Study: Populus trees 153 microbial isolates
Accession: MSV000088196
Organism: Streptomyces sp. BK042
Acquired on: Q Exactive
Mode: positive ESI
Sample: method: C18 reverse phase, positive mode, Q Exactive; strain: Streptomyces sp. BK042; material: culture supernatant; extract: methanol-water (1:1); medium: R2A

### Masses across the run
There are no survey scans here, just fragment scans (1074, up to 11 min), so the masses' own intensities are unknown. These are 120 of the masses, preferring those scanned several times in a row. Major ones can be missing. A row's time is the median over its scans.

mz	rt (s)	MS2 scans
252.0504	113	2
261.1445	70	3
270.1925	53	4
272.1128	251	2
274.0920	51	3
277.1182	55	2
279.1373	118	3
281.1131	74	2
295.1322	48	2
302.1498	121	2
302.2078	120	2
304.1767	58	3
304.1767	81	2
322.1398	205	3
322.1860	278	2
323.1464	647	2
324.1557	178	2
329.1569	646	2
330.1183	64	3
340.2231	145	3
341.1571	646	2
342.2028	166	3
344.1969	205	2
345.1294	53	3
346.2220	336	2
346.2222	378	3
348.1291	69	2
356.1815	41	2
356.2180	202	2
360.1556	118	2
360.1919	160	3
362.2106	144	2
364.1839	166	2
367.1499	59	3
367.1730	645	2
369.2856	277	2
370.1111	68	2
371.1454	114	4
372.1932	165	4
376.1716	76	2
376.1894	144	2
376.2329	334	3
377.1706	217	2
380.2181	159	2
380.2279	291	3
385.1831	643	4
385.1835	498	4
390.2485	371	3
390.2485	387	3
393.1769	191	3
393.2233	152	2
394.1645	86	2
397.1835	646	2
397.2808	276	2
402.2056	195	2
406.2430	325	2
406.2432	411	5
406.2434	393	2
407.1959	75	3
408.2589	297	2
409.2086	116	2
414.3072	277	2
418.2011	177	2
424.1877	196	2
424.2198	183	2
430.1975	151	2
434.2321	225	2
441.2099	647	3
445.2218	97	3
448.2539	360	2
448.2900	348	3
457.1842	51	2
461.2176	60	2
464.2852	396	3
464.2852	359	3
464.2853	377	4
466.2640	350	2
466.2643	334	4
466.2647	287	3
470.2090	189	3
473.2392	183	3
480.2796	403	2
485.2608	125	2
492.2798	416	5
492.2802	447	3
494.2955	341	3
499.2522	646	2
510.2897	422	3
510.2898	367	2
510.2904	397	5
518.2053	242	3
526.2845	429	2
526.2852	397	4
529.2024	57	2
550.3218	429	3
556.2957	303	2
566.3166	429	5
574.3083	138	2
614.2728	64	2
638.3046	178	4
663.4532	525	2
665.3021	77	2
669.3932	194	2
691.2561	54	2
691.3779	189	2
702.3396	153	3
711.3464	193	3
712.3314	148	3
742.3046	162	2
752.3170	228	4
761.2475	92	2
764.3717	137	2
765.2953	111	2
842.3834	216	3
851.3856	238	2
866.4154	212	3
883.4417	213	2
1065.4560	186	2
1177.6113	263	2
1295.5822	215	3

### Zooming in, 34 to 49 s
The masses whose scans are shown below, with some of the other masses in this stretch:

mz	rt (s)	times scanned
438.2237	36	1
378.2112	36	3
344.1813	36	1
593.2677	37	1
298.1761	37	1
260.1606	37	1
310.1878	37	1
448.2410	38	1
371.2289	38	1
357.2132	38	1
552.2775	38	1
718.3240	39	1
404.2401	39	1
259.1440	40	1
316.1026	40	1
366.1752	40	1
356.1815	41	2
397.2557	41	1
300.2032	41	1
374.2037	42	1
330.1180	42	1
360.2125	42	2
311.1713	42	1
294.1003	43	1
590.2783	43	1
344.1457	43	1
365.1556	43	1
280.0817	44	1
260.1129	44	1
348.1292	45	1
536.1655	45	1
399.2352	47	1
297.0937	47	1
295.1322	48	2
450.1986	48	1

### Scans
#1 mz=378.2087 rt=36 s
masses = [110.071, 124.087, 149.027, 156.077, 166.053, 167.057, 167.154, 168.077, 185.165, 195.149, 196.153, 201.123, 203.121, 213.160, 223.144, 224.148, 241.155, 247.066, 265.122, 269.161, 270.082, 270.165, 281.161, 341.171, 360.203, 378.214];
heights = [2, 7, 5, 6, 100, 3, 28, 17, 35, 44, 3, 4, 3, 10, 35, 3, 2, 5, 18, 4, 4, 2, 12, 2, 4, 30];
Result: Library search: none. No confident formula. Small ions: 168.077 C7H10N3O2+, 167.154 C10H19N2+, 156.077 C6H10N3O2+, 124.087 C6H10N3+.

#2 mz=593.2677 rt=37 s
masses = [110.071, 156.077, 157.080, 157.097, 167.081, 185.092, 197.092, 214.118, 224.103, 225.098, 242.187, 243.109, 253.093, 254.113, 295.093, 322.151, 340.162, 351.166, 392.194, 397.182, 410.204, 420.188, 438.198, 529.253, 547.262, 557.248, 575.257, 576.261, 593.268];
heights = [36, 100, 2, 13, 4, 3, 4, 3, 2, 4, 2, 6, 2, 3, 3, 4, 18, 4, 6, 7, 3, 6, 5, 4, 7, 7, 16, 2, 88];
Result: Assigned product ions: 575.257 C25H35N8O8+, 157.097 C7H13N2O2+, 156.077 C6H10N3O2+, 110.071 C5H8N3+. Ion C25H37N8O9+, likely [M+H]+ of C25H36N8O9; structure open. (p = 0.97) Likely class: Polypeptides.

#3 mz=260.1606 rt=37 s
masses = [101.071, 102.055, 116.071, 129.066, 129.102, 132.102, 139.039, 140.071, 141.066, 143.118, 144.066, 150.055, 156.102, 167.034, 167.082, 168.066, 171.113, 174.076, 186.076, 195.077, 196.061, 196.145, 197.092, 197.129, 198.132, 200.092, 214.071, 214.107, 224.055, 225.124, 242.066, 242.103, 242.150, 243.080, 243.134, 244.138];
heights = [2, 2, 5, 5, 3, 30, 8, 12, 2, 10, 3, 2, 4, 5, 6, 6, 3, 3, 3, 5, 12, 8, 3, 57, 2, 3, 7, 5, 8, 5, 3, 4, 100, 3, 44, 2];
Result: Fragments: 243.134 C11H19N2O4+, 242.150 C11H20N3O3+, 197.129 C10H17N2O2+, 143.118 C7H15N2O+, 140.071 C7H10NO2+, 132.102 C6H14NO2+. Ion C11H22N3O4+, likely [M+H]+ of C11H21N3O4; structure open. (p = 0.93).
Candidates for C11H21N3O4 [M+H]+, with the chance of each: Gln-Ile, CCC(C)C(NC(=O)C(N)CCC(N)=O)C(=O)O 0.05; Gln-Leu, CC(C)CC(NC(=O)C(N)CCC(N)=O)C(=O)O 0.05; none of these 0.90

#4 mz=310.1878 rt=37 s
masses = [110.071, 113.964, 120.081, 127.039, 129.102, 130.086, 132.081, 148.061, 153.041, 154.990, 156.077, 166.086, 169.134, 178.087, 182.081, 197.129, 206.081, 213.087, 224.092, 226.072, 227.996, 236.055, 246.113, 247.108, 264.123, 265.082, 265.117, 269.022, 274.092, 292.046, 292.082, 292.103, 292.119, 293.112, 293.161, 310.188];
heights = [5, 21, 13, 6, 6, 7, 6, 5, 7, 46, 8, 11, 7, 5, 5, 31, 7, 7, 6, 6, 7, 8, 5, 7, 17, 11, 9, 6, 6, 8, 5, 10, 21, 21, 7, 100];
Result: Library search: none. No confident formula. Losses from the precursor: NH3 to 293.161. Small ions: 169.134 C9H17N2O+, 156.077 C6H10N3O2+, 130.086 C6H12NO2+, 129.102 C6H13N2O+, 120.081 C8H10N+. Often a marker: 120.081 (phenylalanine immonium); isomers are possible.

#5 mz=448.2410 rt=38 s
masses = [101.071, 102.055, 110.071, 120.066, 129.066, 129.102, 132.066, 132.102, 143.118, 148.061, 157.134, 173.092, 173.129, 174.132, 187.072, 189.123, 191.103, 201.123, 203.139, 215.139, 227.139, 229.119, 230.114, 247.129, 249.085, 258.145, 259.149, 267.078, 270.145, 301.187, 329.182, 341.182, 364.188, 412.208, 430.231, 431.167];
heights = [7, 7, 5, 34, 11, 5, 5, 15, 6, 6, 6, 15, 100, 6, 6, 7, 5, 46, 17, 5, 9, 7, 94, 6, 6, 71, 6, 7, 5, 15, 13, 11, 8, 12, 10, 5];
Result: Assigned product ions: 258.145 C11H20N3O4+, 230.114 C9H16N3O4+, 203.139 C9H19N2O3+, 201.123 C9H17N2O3+, 173.129 C8H17N2O2+, 120.066 C4H10NO3+. Tentative composition C18H34N5O8+. (p = 0.85)

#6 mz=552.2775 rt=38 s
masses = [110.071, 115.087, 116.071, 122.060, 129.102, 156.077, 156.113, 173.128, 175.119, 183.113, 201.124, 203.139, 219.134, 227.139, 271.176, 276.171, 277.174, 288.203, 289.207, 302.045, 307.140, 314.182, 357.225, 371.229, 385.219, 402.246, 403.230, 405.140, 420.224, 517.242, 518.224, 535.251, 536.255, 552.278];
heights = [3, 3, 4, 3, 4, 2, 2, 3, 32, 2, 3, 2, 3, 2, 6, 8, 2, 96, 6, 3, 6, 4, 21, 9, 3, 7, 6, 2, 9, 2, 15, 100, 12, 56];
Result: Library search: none. No confident formula. Losses from the precursor: NH3 to 535.251.

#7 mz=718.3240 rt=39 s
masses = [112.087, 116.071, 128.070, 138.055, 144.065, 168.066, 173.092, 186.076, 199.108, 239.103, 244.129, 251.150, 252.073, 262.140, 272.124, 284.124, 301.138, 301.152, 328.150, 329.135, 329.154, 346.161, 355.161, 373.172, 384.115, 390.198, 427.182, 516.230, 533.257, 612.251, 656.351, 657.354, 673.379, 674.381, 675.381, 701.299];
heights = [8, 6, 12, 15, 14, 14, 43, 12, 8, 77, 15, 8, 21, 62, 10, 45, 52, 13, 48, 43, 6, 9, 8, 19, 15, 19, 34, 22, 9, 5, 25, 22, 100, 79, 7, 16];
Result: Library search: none. No confident formula. Losses from the precursor: NH3 to 701.299. Small ions: 173.092 C7H13N2O3+, 168.066 C8H10NO3+, 144.065 C6H10NO3+, 138.055 C7H8NO2+, 128.070 C6H10NO2+.

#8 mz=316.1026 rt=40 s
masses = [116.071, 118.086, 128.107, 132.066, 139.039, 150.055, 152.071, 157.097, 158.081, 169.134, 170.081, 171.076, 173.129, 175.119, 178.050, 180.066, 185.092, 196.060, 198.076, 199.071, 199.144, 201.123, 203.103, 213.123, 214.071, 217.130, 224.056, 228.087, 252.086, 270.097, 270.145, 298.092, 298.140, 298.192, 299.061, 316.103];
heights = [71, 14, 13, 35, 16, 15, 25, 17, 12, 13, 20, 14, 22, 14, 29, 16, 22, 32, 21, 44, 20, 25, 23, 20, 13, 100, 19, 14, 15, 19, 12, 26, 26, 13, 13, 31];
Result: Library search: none. No confident formula. Losses from the precursor: H2O to 298.092, CH2O2 to 270.097, CH2O2 + H2O to 252.086. Small ions: 170.081 C8H12NO3+, 157.097 C7H13N2O2+, 152.071 C8H10NO2+, 132.066 C5H10NO3+, 116.071 C5H10NO2+.

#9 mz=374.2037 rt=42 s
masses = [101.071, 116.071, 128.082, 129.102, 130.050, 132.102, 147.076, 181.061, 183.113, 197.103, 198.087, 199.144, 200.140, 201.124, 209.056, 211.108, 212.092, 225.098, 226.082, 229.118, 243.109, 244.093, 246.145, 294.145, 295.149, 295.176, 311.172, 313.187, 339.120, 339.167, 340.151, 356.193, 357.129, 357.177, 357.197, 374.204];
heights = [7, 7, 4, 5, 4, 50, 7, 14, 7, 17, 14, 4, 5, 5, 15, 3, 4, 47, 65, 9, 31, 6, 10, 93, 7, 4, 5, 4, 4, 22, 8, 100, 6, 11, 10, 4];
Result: Fragments: 356.193 C15H26N5O5+, 294.145 C14H20N3O4+, 243.109 C9H15N4O4+, 226.082 C9H12N3O4+, 225.098 C9H13N4O3+, 132.102 C6H14NO2+. Ion C15H28N5O6+, likely [M+H]+ of C15H27N5O6; structure open. (p = 1.00).
Candidates for C15H27N5O6 [M+H]+, with the chance of each: Gln-Asn-Leu, CC(C)CC(NC(=O)C(CC(N)=O)NC(=O)C(N)CCC(N)=O)C(=O)O 0.08; Gln-Asn-Ile, CCC(C)C(NC(=O)C(CC(N)=O)NC(=O)C(N)CCC(N)=O)C(=O)O 0.06; none of these 0.86

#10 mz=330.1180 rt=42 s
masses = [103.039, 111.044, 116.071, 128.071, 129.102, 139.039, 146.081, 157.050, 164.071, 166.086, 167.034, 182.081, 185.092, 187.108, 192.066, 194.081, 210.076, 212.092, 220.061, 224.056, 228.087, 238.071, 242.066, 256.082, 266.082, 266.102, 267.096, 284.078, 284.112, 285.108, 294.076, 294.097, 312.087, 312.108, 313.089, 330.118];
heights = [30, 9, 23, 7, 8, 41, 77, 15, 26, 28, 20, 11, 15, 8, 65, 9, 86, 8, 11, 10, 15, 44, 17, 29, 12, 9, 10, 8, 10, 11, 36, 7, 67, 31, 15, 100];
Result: Fragment formulas: 210.076 C10H12NO4+, 146.081 C6H12NO3+. Tentative composition C14H20NO8+. (p = 0.52)

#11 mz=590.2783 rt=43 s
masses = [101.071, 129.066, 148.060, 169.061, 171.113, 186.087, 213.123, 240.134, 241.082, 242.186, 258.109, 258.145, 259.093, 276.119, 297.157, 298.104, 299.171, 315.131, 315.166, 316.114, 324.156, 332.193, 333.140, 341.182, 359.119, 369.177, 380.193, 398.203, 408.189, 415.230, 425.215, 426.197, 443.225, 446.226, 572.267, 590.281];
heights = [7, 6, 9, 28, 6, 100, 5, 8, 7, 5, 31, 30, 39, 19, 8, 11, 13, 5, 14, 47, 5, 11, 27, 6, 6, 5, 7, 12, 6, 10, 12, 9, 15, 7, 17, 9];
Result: Assigned ions: 316.114 C12H18N3O7+, 259.093 C10H15N2O6+, 186.087 C7H12N3O3+. Tentative composition C23H40N7O11+. (p = 0.57)

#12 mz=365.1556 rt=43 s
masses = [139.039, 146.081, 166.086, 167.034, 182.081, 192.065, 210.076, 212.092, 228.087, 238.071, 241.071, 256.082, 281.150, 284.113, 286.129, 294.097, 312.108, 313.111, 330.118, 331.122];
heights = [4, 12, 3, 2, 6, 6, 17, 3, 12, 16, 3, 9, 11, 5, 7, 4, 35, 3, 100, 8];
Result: Assigned ions: 330.118 C14H20NO8+, 312.108 C14H18NO7+. Ion C14H25N2O9+, likely [M+NH4]+ of C14H21NO9; structure open. (p = 0.99)

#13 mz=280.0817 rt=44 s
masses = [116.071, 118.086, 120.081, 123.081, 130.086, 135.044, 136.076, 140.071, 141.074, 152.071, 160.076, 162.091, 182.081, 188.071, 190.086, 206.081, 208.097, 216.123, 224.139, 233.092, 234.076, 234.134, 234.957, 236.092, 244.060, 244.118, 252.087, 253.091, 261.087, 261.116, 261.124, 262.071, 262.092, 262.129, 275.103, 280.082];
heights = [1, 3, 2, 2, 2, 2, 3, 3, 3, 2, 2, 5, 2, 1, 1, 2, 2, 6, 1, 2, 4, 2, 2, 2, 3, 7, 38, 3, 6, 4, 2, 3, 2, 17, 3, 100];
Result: Assigned ions: 252.087 C12H14NO5+, 234.076 C12H12NO4+, 162.091 C10H12NO+. Tentative composition C13H14NO6+. (p = 0.80)

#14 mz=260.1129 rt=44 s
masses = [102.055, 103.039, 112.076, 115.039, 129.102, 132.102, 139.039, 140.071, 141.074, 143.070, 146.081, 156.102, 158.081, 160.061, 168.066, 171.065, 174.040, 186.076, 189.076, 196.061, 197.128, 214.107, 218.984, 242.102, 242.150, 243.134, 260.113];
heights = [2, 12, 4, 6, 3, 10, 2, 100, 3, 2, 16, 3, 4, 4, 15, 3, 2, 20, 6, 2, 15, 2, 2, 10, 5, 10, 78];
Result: Fragments: 242.102 C11H16NO5+, 186.076 C8H12NO4+, 168.066 C8H10NO3+, 146.081 C6H12NO3+, 140.071 C7H10NO2+, 103.039 C4H7O3+. Composition C11H18NO6+; not identified further. (p = 1.00)

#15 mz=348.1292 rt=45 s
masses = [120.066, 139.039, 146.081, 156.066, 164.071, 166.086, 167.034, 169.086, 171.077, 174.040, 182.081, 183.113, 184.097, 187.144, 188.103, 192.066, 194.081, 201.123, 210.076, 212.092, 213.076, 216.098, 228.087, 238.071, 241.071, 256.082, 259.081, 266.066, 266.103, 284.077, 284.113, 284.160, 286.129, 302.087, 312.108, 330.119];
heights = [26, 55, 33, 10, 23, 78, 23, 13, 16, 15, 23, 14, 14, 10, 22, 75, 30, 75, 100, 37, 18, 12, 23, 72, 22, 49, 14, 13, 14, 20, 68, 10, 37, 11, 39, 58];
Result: Appears at about the same time as scan 12, and the two masses fit one molecule, C14H21NO9, as [M+NH4]+ there and [M+H]+ here. So this ion is probably C14H22NO9+.

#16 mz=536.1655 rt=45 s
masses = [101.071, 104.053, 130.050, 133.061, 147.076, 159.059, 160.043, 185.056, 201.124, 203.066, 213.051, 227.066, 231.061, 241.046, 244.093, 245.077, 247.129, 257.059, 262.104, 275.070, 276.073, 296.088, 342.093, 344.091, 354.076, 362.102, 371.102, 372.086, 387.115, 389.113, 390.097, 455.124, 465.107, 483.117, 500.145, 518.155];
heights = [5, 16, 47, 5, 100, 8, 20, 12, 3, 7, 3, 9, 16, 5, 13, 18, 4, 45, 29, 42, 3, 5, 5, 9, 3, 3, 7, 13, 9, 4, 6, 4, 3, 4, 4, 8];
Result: Fragment formulas: 262.104 C9H16N3O6+, 245.077 C9H13N2O6+, 160.043 C6H10NO2S+, 147.076 C5H11N2O3+, 130.050 C5H8NO3+, 104.053 C4H10NS+. Ion C19H30N5O11S+, likely [M+H]+ of C19H29N5O11S; structure open. (p = 0.98) Likely class: Polypeptides.

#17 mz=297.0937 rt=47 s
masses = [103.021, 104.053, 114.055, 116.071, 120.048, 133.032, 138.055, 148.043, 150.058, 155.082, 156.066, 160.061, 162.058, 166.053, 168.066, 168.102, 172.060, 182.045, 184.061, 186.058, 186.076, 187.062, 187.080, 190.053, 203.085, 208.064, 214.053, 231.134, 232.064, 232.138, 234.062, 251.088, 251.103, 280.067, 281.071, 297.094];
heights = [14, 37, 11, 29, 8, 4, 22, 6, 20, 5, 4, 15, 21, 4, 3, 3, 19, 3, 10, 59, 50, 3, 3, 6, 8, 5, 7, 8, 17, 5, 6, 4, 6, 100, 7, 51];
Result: Peaks explained: 280.067 C10H18NO4S2+, 186.058 C8H12NO2S+. Ion C10H21N2O4S2+, likely [M+H]+ of C10H20N2O4S2; structure open. (p = 0.98)

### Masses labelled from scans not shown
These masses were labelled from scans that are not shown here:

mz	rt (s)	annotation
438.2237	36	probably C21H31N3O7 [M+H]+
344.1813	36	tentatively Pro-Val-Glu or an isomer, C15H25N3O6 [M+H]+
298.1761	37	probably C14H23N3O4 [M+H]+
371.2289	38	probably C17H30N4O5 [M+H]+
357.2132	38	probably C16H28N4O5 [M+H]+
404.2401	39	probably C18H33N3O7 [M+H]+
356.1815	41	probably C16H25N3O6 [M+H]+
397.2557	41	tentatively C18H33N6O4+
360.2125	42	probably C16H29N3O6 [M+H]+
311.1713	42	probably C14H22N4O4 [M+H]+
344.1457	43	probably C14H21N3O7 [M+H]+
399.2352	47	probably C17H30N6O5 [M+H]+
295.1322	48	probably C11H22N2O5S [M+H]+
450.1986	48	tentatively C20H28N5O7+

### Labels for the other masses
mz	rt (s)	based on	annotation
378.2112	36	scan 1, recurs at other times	unknown (perhaps background, or a peak's tail)
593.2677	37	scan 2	probably C25H36N8O9 [M+H]+
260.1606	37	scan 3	probably C11H21N3O4 [M+H]+
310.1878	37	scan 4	unknown
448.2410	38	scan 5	tentatively C18H34N5O8+
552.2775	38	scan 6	unknown
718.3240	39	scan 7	unknown
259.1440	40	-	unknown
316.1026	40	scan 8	unknown
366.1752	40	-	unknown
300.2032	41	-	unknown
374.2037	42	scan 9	probably C15H27N5O6 [M+H]+
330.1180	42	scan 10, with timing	probably [M+H-H2O]+ of the molecule that gives 365.1556 (C14H21NO9)
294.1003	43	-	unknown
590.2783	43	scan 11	tentatively C23H40N7O11+
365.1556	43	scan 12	probably C14H21NO9 [M+NH4]+
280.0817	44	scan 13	tentatively C13H14NO6+
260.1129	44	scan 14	C11H18NO6+
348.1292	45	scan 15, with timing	probably [M+H]+ of the molecule that gives 365.1556 (C14H21NO9)
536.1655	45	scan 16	probably C19H29N5O11S [M+H]+
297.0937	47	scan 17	probably C10H20N2O4S2 [M+H]+

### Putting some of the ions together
- At 43 s, 3 masses probably come from one molecule, C14H21NO9: 365.1556 [M+NH4]+, 348.1292 [M+H]+ and 330.1180 [M+H-H2O]+.